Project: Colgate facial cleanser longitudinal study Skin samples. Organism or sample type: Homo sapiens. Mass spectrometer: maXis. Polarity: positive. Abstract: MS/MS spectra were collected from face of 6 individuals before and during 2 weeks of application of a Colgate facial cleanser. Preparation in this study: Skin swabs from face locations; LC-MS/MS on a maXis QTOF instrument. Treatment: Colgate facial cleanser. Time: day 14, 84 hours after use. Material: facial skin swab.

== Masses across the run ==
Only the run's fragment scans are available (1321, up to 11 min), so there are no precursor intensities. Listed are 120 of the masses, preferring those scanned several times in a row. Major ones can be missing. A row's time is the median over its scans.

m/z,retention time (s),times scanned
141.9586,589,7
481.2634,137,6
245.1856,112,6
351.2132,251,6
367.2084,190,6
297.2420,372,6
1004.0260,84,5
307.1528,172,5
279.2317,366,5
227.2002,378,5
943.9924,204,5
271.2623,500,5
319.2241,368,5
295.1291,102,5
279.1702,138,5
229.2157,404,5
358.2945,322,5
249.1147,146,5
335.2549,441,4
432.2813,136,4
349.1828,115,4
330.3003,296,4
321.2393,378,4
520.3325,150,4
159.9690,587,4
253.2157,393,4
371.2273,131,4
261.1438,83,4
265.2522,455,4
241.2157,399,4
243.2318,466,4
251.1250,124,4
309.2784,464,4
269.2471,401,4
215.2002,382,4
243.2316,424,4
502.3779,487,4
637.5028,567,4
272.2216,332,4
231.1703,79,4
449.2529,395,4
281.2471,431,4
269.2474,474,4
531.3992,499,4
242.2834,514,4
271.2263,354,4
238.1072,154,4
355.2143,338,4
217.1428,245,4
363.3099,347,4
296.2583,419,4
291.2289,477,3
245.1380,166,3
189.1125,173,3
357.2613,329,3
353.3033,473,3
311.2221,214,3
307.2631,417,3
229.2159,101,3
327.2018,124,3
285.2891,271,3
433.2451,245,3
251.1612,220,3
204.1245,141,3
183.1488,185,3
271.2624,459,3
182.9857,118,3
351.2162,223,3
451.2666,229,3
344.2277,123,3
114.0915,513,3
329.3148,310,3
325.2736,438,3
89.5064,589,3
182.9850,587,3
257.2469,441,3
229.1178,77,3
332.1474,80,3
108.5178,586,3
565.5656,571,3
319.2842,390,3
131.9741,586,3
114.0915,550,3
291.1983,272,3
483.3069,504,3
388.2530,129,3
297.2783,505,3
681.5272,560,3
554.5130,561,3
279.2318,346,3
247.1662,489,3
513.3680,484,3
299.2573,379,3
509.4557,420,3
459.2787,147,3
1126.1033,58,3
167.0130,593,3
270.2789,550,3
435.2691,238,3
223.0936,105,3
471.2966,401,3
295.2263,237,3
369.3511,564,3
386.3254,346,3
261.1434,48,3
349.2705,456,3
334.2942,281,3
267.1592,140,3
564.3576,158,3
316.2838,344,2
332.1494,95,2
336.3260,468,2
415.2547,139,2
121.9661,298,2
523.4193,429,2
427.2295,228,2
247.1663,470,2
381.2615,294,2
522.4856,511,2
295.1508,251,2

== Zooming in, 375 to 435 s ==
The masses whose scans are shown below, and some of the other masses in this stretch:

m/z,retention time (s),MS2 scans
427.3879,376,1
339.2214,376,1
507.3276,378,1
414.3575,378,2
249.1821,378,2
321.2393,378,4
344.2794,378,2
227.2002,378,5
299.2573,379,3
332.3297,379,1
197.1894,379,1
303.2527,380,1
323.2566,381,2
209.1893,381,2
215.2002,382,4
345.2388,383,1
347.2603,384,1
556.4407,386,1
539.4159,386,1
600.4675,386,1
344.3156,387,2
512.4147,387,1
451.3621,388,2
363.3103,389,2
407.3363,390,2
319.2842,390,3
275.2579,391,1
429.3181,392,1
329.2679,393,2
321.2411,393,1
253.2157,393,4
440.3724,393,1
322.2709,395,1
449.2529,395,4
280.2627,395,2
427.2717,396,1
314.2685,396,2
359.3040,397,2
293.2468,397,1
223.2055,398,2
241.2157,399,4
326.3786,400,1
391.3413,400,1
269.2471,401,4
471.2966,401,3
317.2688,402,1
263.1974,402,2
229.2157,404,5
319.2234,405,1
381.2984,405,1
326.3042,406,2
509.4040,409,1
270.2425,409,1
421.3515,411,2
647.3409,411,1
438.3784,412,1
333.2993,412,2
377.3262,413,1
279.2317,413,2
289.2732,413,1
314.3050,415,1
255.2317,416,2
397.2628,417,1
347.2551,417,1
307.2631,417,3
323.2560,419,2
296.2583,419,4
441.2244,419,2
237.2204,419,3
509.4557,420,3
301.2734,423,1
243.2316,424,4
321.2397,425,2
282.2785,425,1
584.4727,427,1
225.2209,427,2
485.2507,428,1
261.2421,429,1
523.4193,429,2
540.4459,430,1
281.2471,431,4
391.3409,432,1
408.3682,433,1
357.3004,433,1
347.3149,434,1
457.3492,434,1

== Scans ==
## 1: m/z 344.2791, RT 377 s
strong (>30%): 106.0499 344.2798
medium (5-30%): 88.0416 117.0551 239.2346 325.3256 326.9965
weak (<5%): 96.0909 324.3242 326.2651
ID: Ion formula C19H38NO4+; adduct and structure open. Confidence 0.97.
Peak assignments:
- 344.2798 C19H38NO4+ (precursor)
- 239.2346 C16H31O+ (C3H7NO3 lost)
- 117.0551 C5H9O3+
- 106.0499 C3H8NO3+

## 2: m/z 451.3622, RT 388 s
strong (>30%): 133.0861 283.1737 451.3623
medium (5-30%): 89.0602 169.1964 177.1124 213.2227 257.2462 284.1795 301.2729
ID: C24H51O7+; most likely C24H50O7 as [M+H]+. No structure assigned. Confidence 0.97.
Peak assignments:
- 451.3623 C24H51O7+ (precursor)
- 301.2729 C18H37O3+ (C6H14O4 lost)
- 283.1737 C12H27O7+ (C12H24 lost)
- 257.2462 C16H33O2+ (C8H18O5 lost)
- 213.2227 C14H29O+
Structure candidates for C24H50O7 [M+H]+, most likely first:
- 46% Hexaethylene glycol monododecyl ether, CCCCCCCCCCCCOCCOCCOCCOCCOCCOCCO
- 54% other

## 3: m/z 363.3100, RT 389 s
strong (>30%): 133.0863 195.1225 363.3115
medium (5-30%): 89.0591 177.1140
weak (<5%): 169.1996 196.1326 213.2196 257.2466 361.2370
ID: Formula C20H42O5, ion [M+H]+. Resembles 3,6,9,12-Tetraoxatetracosan-1-ol (CCCCCCCCCCCCOCCOCCOCCOCCO) but not peak for peak; possibly an isomer. The spectrum does not place double bonds or branches.
Peak assignments:
- 363.3115 C20H43O5+ (precursor)
- 257.2466 C16H33O2+ (C4H10O3 lost)
- 213.2196 C14H29O+ (C6H14O4 lost)
- 195.1225 C8H19O5+ (C12H24 lost)

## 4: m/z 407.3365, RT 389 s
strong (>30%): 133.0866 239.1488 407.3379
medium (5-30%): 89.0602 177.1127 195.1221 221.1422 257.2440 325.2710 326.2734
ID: Level 3: C22H46O6 | [M+H]+ | Laureth-5 or isomer | O(CCO)CCOCCOCCOCCOCCCCCCCCCCCC Branching and double-bond position are not determined by this spectrum.
Peak assignments:
- 407.3379 C22H47O6+ (precursor)
- 239.1488 C10H23O6+ (C12H24 lost)
- 195.1221 C8H19O5+

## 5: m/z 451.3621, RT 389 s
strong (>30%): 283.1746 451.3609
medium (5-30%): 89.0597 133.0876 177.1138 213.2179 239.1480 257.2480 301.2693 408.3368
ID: C24H51O7+; most likely C24H50O7 as [M+H]+. No structure assigned. Confidence 0.94. Likely class: Organooxygen compounds.
Peak assignments:
- 451.3609 C24H51O7+ (precursor)
- 283.1746 C12H27O7+ (C12H24 lost)
- 257.2480 C16H33O2+ (C8H18O5 lost)
- 239.1480 C10H23O6+
Structure candidates for C24H50O7 [M+H]+, most likely first:
- 46% Hexaethylene glycol monododecyl ether, CCCCCCCCCCCCOCCOCCOCCOCCOCCOCCO
- 54% other

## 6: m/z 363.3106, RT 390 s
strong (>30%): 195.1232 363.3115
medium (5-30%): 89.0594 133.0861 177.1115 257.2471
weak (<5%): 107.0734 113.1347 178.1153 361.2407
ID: [M+H]+ of C20H42O5. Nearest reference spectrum 3,6,9,12-Tetraoxatetracosan-1-ol, CCCCCCCCCCCCOCCOCCOCCOCCO; the fit is partial, so an isomer is as likely. Branching and double-bond position are not determined by this spectrum.
Peak assignments:
- 363.3115 C20H43O5+ (precursor)
- 257.2471 C16H33O2+ (C4H10O3 lost)
- 195.1232 C8H19O5+ (C12H24 lost)

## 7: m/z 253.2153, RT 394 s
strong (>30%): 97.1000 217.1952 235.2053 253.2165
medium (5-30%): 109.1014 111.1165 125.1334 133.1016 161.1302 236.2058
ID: Ion formula C16H29O2+; adduct and structure open. Confidence 0.99.
Peak assignments:
- 253.2165 C16H29O2+ (precursor)
- 235.2053 C16H27O+ (H2O lost)
- 217.1952 C16H25+ (2 H2O lost)
- 133.1016 C10H13+
- 125.1334 C9H17+ (C7H12O2 lost)
- 111.1165 C8H15+ (C8H14O2 lost)
- 109.1014 C8H13+ (C8H16O2 lost)
- 97.1000 C7H13+ (C9H16O2 lost)

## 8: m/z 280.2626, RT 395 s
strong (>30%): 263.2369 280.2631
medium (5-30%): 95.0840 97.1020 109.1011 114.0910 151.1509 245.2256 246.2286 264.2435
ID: Ion formula C18H34NO+; adduct and structure open. Confidence 1.00.
Peak assignments:
- 280.2631 C18H34NO+ (precursor)
- 263.2369 C18H31O+ (NH3 lost)
- 245.2256 C18H29+ (H2O + NH3 lost)
- 114.0910 C6H12NO+ (C12H22 lost)
- 109.1011 C8H13+ (C10H21NO lost)
- 97.1020 C7H13+ (C11H21NO lost)
- 95.0840 C7H11+ (C11H23NO lost)

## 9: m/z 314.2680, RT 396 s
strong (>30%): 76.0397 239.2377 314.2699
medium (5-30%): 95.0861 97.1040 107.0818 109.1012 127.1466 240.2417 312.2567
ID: Tentatively N-palmitoylglycine, CCCCCCCCCCCCCCCC(=O)NCC(=O)O or a related isomer (C18H35NO3, [M+H]+). Confidence 0.61. Likely class: Carboxylic acids and derivatives.
Peak assignments:
- 314.2699 C18H36NO3+ (precursor)
- 239.2377 C16H31O+ (C2H5NO2 lost)
- 127.1466 C9H19+ (C9H17NO3 lost)
- 109.1012 C8H13+
- 95.0861 C7H11+
- 76.0397 C2H6NO2+

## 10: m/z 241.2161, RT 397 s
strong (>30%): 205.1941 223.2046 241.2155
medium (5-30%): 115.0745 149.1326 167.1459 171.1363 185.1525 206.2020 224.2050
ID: C15H29O2+; most likely C15H28O2 as [M+H]+. No structure assigned. Confidence 0.93.
Peak assignments:
- 241.2155 C15H29O2+ (precursor)
- 223.2046 C15H27O+ (H2O lost)
- 205.1941 C15H25+ (2 H2O lost)
- 185.1525 C11H21O2+ (C4H8 lost)
- 171.1363 C10H19O2+ (C5H10 lost)
- 115.0745 C6H11O2+ (C9H18 lost)

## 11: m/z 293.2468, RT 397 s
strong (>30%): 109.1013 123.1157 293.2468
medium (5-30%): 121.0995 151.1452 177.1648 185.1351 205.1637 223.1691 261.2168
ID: Ion formula C19H33O2+; adduct and structure open.

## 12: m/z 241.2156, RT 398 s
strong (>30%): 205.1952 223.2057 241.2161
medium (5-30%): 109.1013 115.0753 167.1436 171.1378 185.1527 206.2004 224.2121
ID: C15H29O2+; most likely C15H28O2 as [M+H]+. No structure assigned. Confidence 0.94.
Peak assignments:
- 241.2161 C15H29O2+ (precursor)
- 223.2057 C15H27O+ (H2O lost)
- 205.1952 C15H25+ (2 H2O lost)
- 185.1527 C11H21O2+ (C4H8 lost)
- 171.1378 C10H19O2+ (C5H10 lost)
- 167.1436 C11H19O+ (C4H10O lost)
- 115.0753 C6H11O2+ (C9H18 lost)
- 109.1013 C8H13+ (C7H16O2 lost)

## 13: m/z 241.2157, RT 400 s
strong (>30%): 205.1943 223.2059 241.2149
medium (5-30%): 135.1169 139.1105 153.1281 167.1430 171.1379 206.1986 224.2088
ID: C15H29O2+; most likely C15H28O2 as [M+H]+. No structure assigned. Confidence 0.94.
Peak assignments:
- 241.2149 C15H29O2+ (precursor)
- 223.2059 C15H27O+ (H2O lost)
- 205.1943 C15H25+ (2 H2O lost)
- 171.1379 C10H19O2+ (C5H10 lost)
- 167.1430 C11H19O+ (C4H10O lost)
- 153.1281 C10H17O+ (C5H12O lost)
- 139.1105 C9H15O+ (C6H14O lost)

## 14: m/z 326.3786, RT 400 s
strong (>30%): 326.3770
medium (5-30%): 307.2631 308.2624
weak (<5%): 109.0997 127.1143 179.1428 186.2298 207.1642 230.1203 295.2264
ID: Not annotated.

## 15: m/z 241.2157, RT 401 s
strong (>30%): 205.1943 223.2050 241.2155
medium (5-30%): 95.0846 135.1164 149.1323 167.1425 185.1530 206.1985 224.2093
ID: C15H29O2+; most likely C15H28O2 as [M+H]+. No structure assigned. Confidence 0.94.
Peak assignments:
- 241.2155 C15H29O2+ (precursor)
- 223.2050 C15H27O+ (H2O lost)
- 205.1943 C15H25+ (2 H2O lost)
- 185.1530 C11H21O2+ (C4H8 lost)
- 167.1425 C11H19O+ (C4H10O lost)
- 95.0846 C7H11+ (C8H18O2 lost)

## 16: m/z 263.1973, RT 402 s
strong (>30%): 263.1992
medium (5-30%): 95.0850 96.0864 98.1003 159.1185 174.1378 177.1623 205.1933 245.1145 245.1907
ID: Elutes with scan 10, and the two masses fit one molecule, C15H28O2, as [M+H]+ there and [M+Na]+ here. That would make the ion C15H28NaO2+.

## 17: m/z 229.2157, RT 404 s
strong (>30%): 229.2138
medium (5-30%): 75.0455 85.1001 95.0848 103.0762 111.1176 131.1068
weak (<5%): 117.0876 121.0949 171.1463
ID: Ion formula C14H29O2+; adduct and structure open. Possibly formed in the source. Confidence 0.98.
Peak assignments:
- 229.2138 C14H29O2+ (precursor)
- 131.1068 C7H15O2+ (C7H14 lost)
- 111.1176 C8H15+ (C6H14O2 lost)
- 103.0762 C5H11O2+ (C9H18 lost)
- 95.0848 C7H11+
- 85.1001 C6H13+ (C8H16O2 lost)

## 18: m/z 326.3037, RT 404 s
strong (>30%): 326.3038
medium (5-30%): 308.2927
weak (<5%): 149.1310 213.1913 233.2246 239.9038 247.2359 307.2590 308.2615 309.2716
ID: Ion formula C20H40NO2+; adduct and structure open.

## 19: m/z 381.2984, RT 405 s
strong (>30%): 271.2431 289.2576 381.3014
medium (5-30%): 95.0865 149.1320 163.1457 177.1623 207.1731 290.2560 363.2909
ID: C23H41O4+; most likely C23H40O4 as [M+H]+. No structure assigned.

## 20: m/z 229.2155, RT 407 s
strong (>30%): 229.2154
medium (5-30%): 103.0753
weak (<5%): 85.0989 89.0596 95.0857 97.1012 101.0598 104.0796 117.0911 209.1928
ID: Ion formula C14H29O2+; adduct and structure open. Possibly formed in the source. Confidence 1.00.
Peak assignments:
- 229.2154 C14H29O2+ (precursor)
- 117.0911 C6H13O2+ (C8H16 lost)
- 103.0753 C5H11O2+ (C9H18 lost)
- 101.0598 C5H9O2+ (C9H20 lost)
- 97.1012 C7H13+ (C7H16O2 lost)
- 95.0857 C7H11+

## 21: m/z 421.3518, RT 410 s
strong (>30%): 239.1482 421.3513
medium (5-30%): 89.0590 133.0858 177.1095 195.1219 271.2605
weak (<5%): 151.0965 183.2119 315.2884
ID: C23H49O6+; most likely C23H48O6 as [M+H]+. No structure assigned. Confidence 0.93. Likely class: Organooxygen compounds.
Peak assignments:
- 421.3513 C23H49O6+ (precursor)
- 315.2884 C19H39O3+ (C4H10O3 lost)
- 271.2605 C17H35O2+ (C6H14O4 lost)
- 239.1482 C10H23O6+ (C13H26 lost)
- 195.1219 C8H19O5+
- 183.2119 C13H27+
- 151.0965 C6H15O4+
Structure candidates for C23H48O6 [M+H]+, most likely first:
- 46% 2-[2-[2-[2-(2-tridecoxyethoxy)ethoxy]ethoxy]ethoxy]ethanol, CCCCCCCCCCCCCOCCOCCOCCOCCOCCO
- 4% CC(C)CC(C)CC(C)CC(C)COCCOCCOCCOCCOCCO
- 3% CC(C)CC(C)CCCC(C)CCOCCOCCOCCOCCOCCO
- 47% other

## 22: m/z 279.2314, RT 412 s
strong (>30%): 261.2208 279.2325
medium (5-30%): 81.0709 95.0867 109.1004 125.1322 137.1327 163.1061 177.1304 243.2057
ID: Ion formula C18H31O2+; adduct and structure open. Confidence 1.00.
Peak assignments:
- 279.2325 C18H31O2+ (precursor)
- 261.2208 C18H29O+ (H2O lost)
- 137.1327 C10H17+ (C8H14O2 lost)
- 125.1322 C9H17+ (C9H14O2 lost)
- 109.1004 C8H13+ (C10H18O2 lost)
- 95.0867 C7H11+ (C11H20O2 lost)
- 81.0709 C6H9+ (C12H22O2 lost)

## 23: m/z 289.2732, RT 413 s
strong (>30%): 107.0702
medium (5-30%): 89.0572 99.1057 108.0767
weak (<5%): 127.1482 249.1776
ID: C17H37O3+; most likely C17H36O3 as [M+H]+. No structure assigned. Confidence 0.97.
Peak assignments:
- 127.1482 C9H19+ (C8H18O3 lost)
- 107.0702 C4H11O3+ (C13H26 lost)
Structure candidates for C17H36O3 [M+H]+, most likely first:
- 39% 2-(2-tridecoxyethoxy)ethanol, CCCCCCCCCCCCCOCCOCCO
- 4% 2-[2-(11-methyldodecoxy)ethoxy]ethanol, CC(C)CCCCCCCCCCOCCOCCO
- 57% other

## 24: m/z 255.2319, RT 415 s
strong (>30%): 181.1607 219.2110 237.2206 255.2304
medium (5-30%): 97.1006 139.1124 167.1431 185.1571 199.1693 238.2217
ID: Ion formula C16H31O2+; adduct and structure open. Confidence 1.00.
Peak assignments:
- 255.2304 C16H31O2+ (precursor)
- 237.2206 C16H29O+ (H2O lost)
- 219.2110 C16H27+ (2 H2O lost)
- 199.1693 C12H23O2+ (C4H8 lost)
- 167.1431 C11H19O+ (C5H12O lost)
- 139.1124 C9H15O+ (C7H16O lost)
- 97.1006 C7H13+ (C9H18O2 lost)

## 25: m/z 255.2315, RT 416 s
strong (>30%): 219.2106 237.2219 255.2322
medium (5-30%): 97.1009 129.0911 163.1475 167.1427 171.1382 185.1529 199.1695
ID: Ion formula C16H31O2+; adduct and structure open. Confidence 1.00.
Peak assignments:
- 255.2322 C16H31O2+ (precursor)
- 237.2219 C16H29O+ (H2O lost)
- 219.2106 C16H27+ (2 H2O lost)
- 199.1695 C12H23O2+ (C4H8 lost)
- 185.1529 C11H21O2+ (C5H10 lost)
- 171.1382 C10H19O2+ (C6H12 lost)
- 167.1427 C11H19O+ (C5H12O lost)
- 129.0911 C7H13O2+ (C9H18 lost)
- 97.1009 C7H13+ (C9H18O2 lost)

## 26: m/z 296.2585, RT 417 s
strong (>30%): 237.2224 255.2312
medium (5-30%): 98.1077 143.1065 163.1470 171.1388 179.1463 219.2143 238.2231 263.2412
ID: Ion formula C18H34NO2+; adduct and structure open. Another ion of the same compound would help confirm this. Confidence 0.94.
Peak assignments:
- 255.2312 C16H31O2+ (C2H3N lost)
- 237.2224 C16H29O+ (C2H5NO lost)
- 171.1388 C10H19O2+ (C8H15N lost)
- 163.1470 C12H19+ (C6H15NO2 lost)
- 143.1065 C8H15O2+ (C10H19N lost)

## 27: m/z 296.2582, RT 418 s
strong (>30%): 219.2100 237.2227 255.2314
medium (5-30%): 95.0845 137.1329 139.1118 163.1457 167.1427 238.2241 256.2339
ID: Ion formula C18H34NO2+; adduct and structure open. Another ion of the same compound would help confirm this. Confidence 0.93.
Peak assignments:
- 255.2314 C16H31O2+ (C2H3N lost)
- 237.2227 C16H29O+ (C2H5NO lost)
- 219.2100 C16H27+ (C2H7NO2 lost)
- 167.1427 C11H19O+ (C7H15NO lost)
- 139.1118 C9H15O+ (C9H19NO lost)
- 137.1329 C10H17+ (C8H17NO2 lost)
- 95.0845 C7H11+

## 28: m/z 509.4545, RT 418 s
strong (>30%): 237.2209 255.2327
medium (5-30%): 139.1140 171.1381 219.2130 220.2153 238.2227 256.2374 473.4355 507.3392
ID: Ion formula C32H61O4+; adduct and structure open. Confidence 1.00.
Peak assignments:
- 473.4355 C32H57O2+ (2 H2O lost)
- 255.2327 C16H31O2+
- 237.2209 C16H29O+
- 171.1381 C10H19O2+

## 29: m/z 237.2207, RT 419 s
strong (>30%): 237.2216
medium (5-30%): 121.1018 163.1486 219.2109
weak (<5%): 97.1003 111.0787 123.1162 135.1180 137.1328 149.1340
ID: Ion formula C16H29O+; adduct and structure open. Possibly formed in the source. Confidence 1.00.
Peak assignments:
- 237.2216 C16H29O+ (precursor)
- 219.2109 C16H27+ (H2O lost)
- 163.1486 C12H19+ (C4H10O lost)
- 137.1328 C10H17+ (C6H12O lost)
- 123.1162 C9H15+ (C7H14O lost)
- 121.1018 C9H13+ (C7H16O lost)
- 97.1003 C7H13+ (C9H16O lost)

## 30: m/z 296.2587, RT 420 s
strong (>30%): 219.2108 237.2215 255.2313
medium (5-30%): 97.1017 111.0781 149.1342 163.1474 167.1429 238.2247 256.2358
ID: Ion formula C18H34NO2+; adduct and structure open. Another ion of the same compound would help confirm this. Confidence 0.92.
Peak assignments:
- 255.2313 C16H31O2+ (C2H3N lost)
- 237.2215 C16H29O+ (C2H5NO lost)
- 219.2108 C16H27+ (C2H7NO2 lost)
- 167.1429 C11H19O+ (C7H15NO lost)
- 163.1474 C12H19+ (C6H15NO2 lost)
- 97.1017 C7H13+ (C11H21NO2 lost)

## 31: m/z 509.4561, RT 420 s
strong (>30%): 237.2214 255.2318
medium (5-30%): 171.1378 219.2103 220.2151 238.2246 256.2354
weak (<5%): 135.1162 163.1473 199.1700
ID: Ion formula C32H61O4+; adduct and structure open. Confidence 1.00.
Peak assignments:
- 255.2318 C16H31O2+
- 237.2214 C16H29O+
- 219.2103 C16H27+
- 199.1700 C12H23O2+
- 171.1378 C10H19O2+
- 163.1473 C12H19+
- 135.1162 C10H15+

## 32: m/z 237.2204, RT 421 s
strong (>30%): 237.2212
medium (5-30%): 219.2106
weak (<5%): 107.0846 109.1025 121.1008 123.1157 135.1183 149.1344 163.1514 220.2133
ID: Ion formula C16H29O+; adduct and structure open. Possibly formed in the source. Confidence 1.00.
Peak assignments:
- 237.2212 C16H29O+ (precursor)
- 219.2106 C16H27+ (H2O lost)
- 123.1157 C9H15+ (C7H14O lost)
- 121.1008 C9H13+ (C7H16O lost)
- 107.0846 C8H11+ (C8H18O lost)

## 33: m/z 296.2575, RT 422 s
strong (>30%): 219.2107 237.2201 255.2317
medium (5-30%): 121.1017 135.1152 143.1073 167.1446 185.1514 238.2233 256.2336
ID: Ion formula C18H34NO2+; adduct and structure open. Another ion of the same compound would help confirm this. Confidence 0.95.
Peak assignments:
- 255.2317 C16H31O2+ (C2H3N lost)
- 237.2201 C16H29O+ (C2H5NO lost)
- 219.2107 C16H27+ (C2H7NO2 lost)
- 143.1073 C8H15O2+ (C10H19N lost)
- 121.1017 C9H13+ (C9H21NO2 lost)

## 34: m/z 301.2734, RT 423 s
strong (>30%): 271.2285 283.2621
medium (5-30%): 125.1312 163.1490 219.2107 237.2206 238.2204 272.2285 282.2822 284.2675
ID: C18H37O3+; most likely C18H36O3 as [M+H]+. No structure assigned. Confidence 0.93.
Peak assignments:
- 283.2621 C18H35O2+ (H2O lost)
- 271.2285 C16H31O3+ (C2H6 lost)
- 237.2206 C16H29O+
- 219.2107 C16H27+
- 163.1490 C12H19+
- 125.1312 C9H17+ (C9H20O3 lost)
Structure candidates for C18H36O3 [M+H]+, most likely first:
- 6% ethyl 16-hydroxyhexadecanoate, CCOC(=O)CCCCCCCCCCCCCCCO
- 5% ethyl 3-hydroxyhexadecanoate, CCCCCCCCCCCCCC(O)CC(=O)OCC
- 89% other

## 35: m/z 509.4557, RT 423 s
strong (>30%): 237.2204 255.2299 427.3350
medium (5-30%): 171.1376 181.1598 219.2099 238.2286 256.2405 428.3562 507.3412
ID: Ion formula C32H61O4+; adduct and structure open. Confidence 1.00.
Peak assignments:
- 255.2299 C16H31O2+
- 237.2204 C16H29O+
- 219.2099 C16H27+
- 181.1598 C12H21O+
- 171.1376 C10H19O2+

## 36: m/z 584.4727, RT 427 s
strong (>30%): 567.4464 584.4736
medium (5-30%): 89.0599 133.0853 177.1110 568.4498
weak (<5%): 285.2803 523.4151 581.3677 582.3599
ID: C30H66NO9+; most likely C30H62O9 as [M+NH4]+. No structure assigned. Confidence 0.92. Likely class: Organooxygen compounds.
Peak assignments:
- 584.4736 C30H66NO9+ (precursor)
- 567.4464 C30H63O9+ (NH3 lost)
- 285.2803 C18H37O2+
- 177.1110 C8H17O4+
- 133.0853 C6H13O3+
- 89.0599 C4H9O2+
Structure candidates for C30H62O9 [M+NH4]+, most likely first:
- 51% CCCCCCCCCCCCCCOCCOCCOCCOCCOCCOCCOCCOCCO
- 49% other

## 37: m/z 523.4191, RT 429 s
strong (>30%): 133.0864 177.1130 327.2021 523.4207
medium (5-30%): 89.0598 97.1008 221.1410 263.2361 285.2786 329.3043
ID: C28H59O8+; most likely C28H58O8 as [M+H]+. No structure assigned. Confidence 0.91.
Peak assignments:
- 523.4207 C28H59O8+ (precursor)
- 329.3043 C20H41O3+ (C8H18O5 lost)
- 327.2021 C14H31O8+ (C14H28 lost)
- 285.2786 C18H37O2+
- 263.2361 C18H31O+
- 97.1008 C7H13+
Structure candidates for C28H58O8 [M+H]+, most likely first:
- 45% CCCCCCCCCCCCCCOCCOCCOCCOCCOCCOCCOCCO
- 55% other

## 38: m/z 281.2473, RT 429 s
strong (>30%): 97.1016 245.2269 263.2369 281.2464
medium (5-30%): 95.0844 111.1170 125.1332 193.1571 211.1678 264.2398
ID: Ion formula C18H33O2+; adduct and structure open. Confidence 1.00.
Peak assignments:
- 281.2464 C18H33O2+ (precursor)
- 263.2369 C18H31O+ (H2O lost)
- 245.2269 C18H29+ (2 H2O lost)
- 211.1678 C13H23O2+ (C5H10 lost)
- 193.1571 C13H21O+ (C5H12O lost)
- 125.1332 C9H17+ (C9H16O2 lost)
- 111.1170 C8H15+ (C10H18O2 lost)
- 97.1016 C7H13+ (C11H20O2 lost)
- 95.0844 C7H11+ (C11H22O2 lost)

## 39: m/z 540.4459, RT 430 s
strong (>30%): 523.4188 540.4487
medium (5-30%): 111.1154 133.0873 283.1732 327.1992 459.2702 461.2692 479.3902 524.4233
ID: Comes out with scan 37, and together they fit one molecule, C28H58O8, as [M+H]+ there and [M+NH4]+ here. So this ion is probably C28H62NO8+.
Peak assignments:
- 540.4487 C28H62NO8+ (precursor)
- 523.4188 C28H59O8+ (NH3 lost)
- 479.3902 C26H55O7+ (C2H7NO lost)
- 327.1992 C14H31O8+
- 283.1732 C12H27O7+
- 111.1154 C8H15+

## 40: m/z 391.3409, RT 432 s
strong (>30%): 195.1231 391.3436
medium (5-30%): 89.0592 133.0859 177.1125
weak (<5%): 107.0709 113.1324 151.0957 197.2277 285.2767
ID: C22H47O5+; most likely C22H46O5 as [M+H]+. No structure assigned. Confidence 0.97.
Peak assignments:
- 391.3436 C22H47O5+ (precursor)
- 285.2767 C18H37O2+ (C4H10O3 lost)
- 195.1231 C8H19O5+ (C14H28 lost)
- 107.0709 C4H11O3+
Structure candidates for C22H46O5 [M+H]+, most likely first:
- 48% 2-[2-[2-(2-tetradecoxyethoxy)ethoxy]ethoxy]ethanol, CCCCCCCCCCCCCCOCCOCCOCCOCCO
- 52% other

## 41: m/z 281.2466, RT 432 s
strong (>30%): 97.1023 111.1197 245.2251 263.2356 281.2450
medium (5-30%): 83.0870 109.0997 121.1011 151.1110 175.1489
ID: Ion formula C18H33O2+; adduct and structure open. Confidence 1.00.
Peak assignments:
- 281.2450 C18H33O2+ (precursor)
- 263.2356 C18H31O+ (H2O lost)
- 245.2251 C18H29+ (2 H2O lost)
- 151.1110 C10H15O+ (C8H18O lost)
- 121.1011 C9H13+ (C9H20O2 lost)
- 109.0997 C8H13+ (C10H20O2 lost)
- 97.1023 C7H13+ (C11H20O2 lost)

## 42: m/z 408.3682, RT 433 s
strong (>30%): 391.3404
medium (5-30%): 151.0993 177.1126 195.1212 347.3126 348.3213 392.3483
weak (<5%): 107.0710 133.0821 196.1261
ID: Elutes with scan 40, and together they fit one molecule, C22H46O5, as [M+H]+ there and [M+NH4]+ here. Tentatively 2-[2-[2-(2-tetradecoxyethoxy)ethoxy]ethoxy]ethanol, CCCCCCCCCCCCCCOCCOCCOCCOCCO or a related isomer (C22H46O5, [M+NH4]+). Confidence 0.60.
Peak assignments:
- 391.3404 C22H47O5+ (NH3 lost)
- 347.3126 C20H43O4+ (C2H7NO lost)
- 195.1212 C8H19O5+

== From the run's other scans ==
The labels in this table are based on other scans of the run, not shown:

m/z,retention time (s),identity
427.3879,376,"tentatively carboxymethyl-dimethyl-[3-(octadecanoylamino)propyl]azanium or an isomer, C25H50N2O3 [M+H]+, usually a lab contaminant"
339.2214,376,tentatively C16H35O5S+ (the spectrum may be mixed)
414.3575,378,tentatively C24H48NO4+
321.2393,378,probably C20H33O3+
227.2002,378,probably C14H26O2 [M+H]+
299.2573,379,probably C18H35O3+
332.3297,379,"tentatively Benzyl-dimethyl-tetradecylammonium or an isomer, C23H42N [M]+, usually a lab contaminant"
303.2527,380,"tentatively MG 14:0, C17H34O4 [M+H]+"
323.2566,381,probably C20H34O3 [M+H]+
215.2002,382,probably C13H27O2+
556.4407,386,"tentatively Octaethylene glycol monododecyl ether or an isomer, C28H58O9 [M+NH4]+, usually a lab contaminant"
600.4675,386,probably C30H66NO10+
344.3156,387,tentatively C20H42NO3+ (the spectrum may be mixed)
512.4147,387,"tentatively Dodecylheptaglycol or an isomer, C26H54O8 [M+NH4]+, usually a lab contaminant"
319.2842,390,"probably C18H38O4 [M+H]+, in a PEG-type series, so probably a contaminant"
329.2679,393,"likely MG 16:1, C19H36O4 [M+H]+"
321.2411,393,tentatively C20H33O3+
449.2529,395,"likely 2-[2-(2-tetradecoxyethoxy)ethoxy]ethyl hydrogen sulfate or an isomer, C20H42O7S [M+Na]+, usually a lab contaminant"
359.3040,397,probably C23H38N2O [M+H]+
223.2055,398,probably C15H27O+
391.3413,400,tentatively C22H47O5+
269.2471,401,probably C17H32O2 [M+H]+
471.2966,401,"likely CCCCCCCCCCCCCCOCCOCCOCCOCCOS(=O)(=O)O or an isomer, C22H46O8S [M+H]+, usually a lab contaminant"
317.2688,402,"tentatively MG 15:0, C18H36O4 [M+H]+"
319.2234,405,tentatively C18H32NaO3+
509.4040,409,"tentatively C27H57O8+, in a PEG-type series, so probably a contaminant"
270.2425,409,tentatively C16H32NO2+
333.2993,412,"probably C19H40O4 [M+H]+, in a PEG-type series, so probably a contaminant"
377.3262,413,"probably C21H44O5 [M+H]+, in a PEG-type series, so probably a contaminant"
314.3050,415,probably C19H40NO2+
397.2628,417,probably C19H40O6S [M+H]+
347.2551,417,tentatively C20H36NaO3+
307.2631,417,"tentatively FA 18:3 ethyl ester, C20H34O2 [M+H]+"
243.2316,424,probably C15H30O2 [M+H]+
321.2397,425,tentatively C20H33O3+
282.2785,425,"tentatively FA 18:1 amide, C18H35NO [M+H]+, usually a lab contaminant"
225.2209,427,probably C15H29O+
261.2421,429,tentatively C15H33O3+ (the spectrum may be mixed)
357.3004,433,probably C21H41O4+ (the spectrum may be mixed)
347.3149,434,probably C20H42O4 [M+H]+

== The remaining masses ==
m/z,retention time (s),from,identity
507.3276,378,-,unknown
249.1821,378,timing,probably [M+Na]+ of the molecule that gives 227.2002 (C14H26O2)
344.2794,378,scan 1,C19H38NO4+
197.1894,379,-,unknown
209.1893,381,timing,probably [M+H-H2O]+ of the molecule that gives 227.2002 (C14H26O2)
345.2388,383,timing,probably [M+Na]+ of the molecule that gives 323.2566 (C20H34O3)
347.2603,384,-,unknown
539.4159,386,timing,"probably [M+H]+ of the molecule that gives 556.4407 (tentatively Octaethylene glycol monododecyl ether or an isomer), usually a lab contaminant"
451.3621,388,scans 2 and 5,"probably C24H50O7 [M+H]+, in a PEG-type series, so probably a contaminant"
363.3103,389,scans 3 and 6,"tentatively 3,6,9,12-Tetraoxatetracosan-1-ol or an isomer, C20H42O5 [M+H]+, usually a lab contaminant"
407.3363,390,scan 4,"tentatively Laureth-5 or an isomer, C22H46O6 [M+H]+, usually a lab contaminant"
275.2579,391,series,"likely a PEG-type polymer or detergent, one of a series 44.026 Da apart in neutral mass"
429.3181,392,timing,"probably [M+Na]+ of the molecule that gives 407.3363 (tentatively Laureth-5 or an isomer), usually a lab contaminant"
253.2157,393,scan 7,C16H29O2+
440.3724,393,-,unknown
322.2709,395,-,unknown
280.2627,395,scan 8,C18H34NO+
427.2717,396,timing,"probably [M+H]+ of the molecule that gives 449.2529 (C20H42O7S), usually a lab contaminant"
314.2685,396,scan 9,"tentatively N-palmitoylglycine or an isomer, C18H35NO3 [M+H]+"
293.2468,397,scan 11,probably C19H33O2+
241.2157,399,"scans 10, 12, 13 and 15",probably C15H28O2 [M+H]+
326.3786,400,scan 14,unknown
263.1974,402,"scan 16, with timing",probably [M+Na]+ of the molecule that gives 241.2157 (C15H28O2)
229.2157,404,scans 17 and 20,C14H29O2+
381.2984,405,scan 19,probably C23H40O4 [M+H]+
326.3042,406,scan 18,probably C20H40NO2+
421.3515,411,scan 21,"probably C23H48O6 [M+H]+, in a PEG-type series, so probably a contaminant"
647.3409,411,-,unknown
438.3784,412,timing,"probably [M+NH4]+ of the molecule that gives 421.3515 (C23H48O6), in a PEG-type series, so probably a contaminant"
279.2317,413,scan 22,C18H31O2+
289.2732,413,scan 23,"probably C17H36O3 [M+H]+, in a PEG-type series, so probably a contaminant"
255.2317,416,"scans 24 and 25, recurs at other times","C16H31O2+ (perhaps background, or a peak's tail)"
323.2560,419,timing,probably [M+Na]+ of the molecule that gives 301.2734 (C18H36O3)
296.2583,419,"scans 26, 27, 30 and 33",probably C18H34NO2+
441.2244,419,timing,probably [M+2Na-H]+ of the molecule that gives 397.2628 (C19H40O6S)
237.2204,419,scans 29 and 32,C16H29O+
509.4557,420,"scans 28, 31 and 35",C32H61O4+
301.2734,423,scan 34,probably C18H36O3 [M+H]+
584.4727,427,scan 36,probably C30H62O9 [M+NH4]+
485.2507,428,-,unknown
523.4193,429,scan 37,probably C28H58O8 [M+H]+
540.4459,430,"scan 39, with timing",probably [M+NH4]+ of the molecule that gives 523.4193 (C28H58O8)
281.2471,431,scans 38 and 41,C18H33O2+
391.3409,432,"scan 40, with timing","probably [M+H]+ of the molecule that gives 408.3682 (C22H46O5), usually a lab contaminant"
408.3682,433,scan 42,"tentatively 2-[2-[2-(2-tetradecoxyethoxy)ethoxy]ethoxy]ethanol or an isomer, C22H46O5 [M+NH4]+, usually a lab contaminant"
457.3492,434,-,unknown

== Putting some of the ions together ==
- At 378 s, 3 masses probably come from one molecule, C14H26O2: 227.2002 [M+H]+, 249.1821 [M+Na]+ and 209.1893 [M+H-H2O]+.
- At 381 s, 2 masses probably come from one molecule, C20H34O3: 323.2566 [M+H]+ and 345.2388 [M+Na]+.
- At 386 s, 2 masses probably come from one molecule, tentatively Octaethylene glycol monododecyl ether or an isomer (C28H58O9), usually a lab contaminant: 556.4407 [M+NH4]+ and 539.4159 [M+H]+.
- At 390 s, 2 masses probably come from one molecule, tentatively Laureth-5 or an isomer (C22H46O6), usually a lab contaminant: 407.3363 [M+H]+ and 429.3181 [M+Na]+.
- At 395 s, 2 masses probably come from one molecule, likely 2-[2-(2-tetradecoxyethoxy)ethoxy]ethyl hydrogen sulfate or an isomer (C20H42O7S), usually a lab contaminant: 449.2529 [M+Na]+ and 427.2717 [M+H]+.
- At 399 s, 2 masses probably come from one molecule, C15H28O2: 241.2157 [M+H]+ and 263.1974 [M+Na]+.
- At 411 s, 2 masses probably come from one molecule, C23H48O6, in a PEG-type series, so probably a contaminant: 421.3515 [M+H]+ and 438.3784 [M+NH4]+.
- At 417 s, 2 masses probably come from one molecule, C19H40O6S: 397.2628 [M+H]+ and 441.2244 [M+2Na-H]+.
- At 423 s, 2 masses probably come from one molecule, C18H36O3: 301.2734 [M+H]+ and 323.2560 [M+Na]+.
- At 429 s, 2 masses probably come from one molecule, C28H58O8: 523.4193 [M+H]+ and 540.4459 [M+NH4]+.
- At 433 s, 2 masses probably come from one molecule, tentatively 2-[2-[2-(2-tetradecoxyethoxy)ethoxy]ethoxy]ethanol or an isomer (C22H46O5), usually a lab contaminant: 408.3682 [M+NH4]+ and 391.3409 [M+H]+.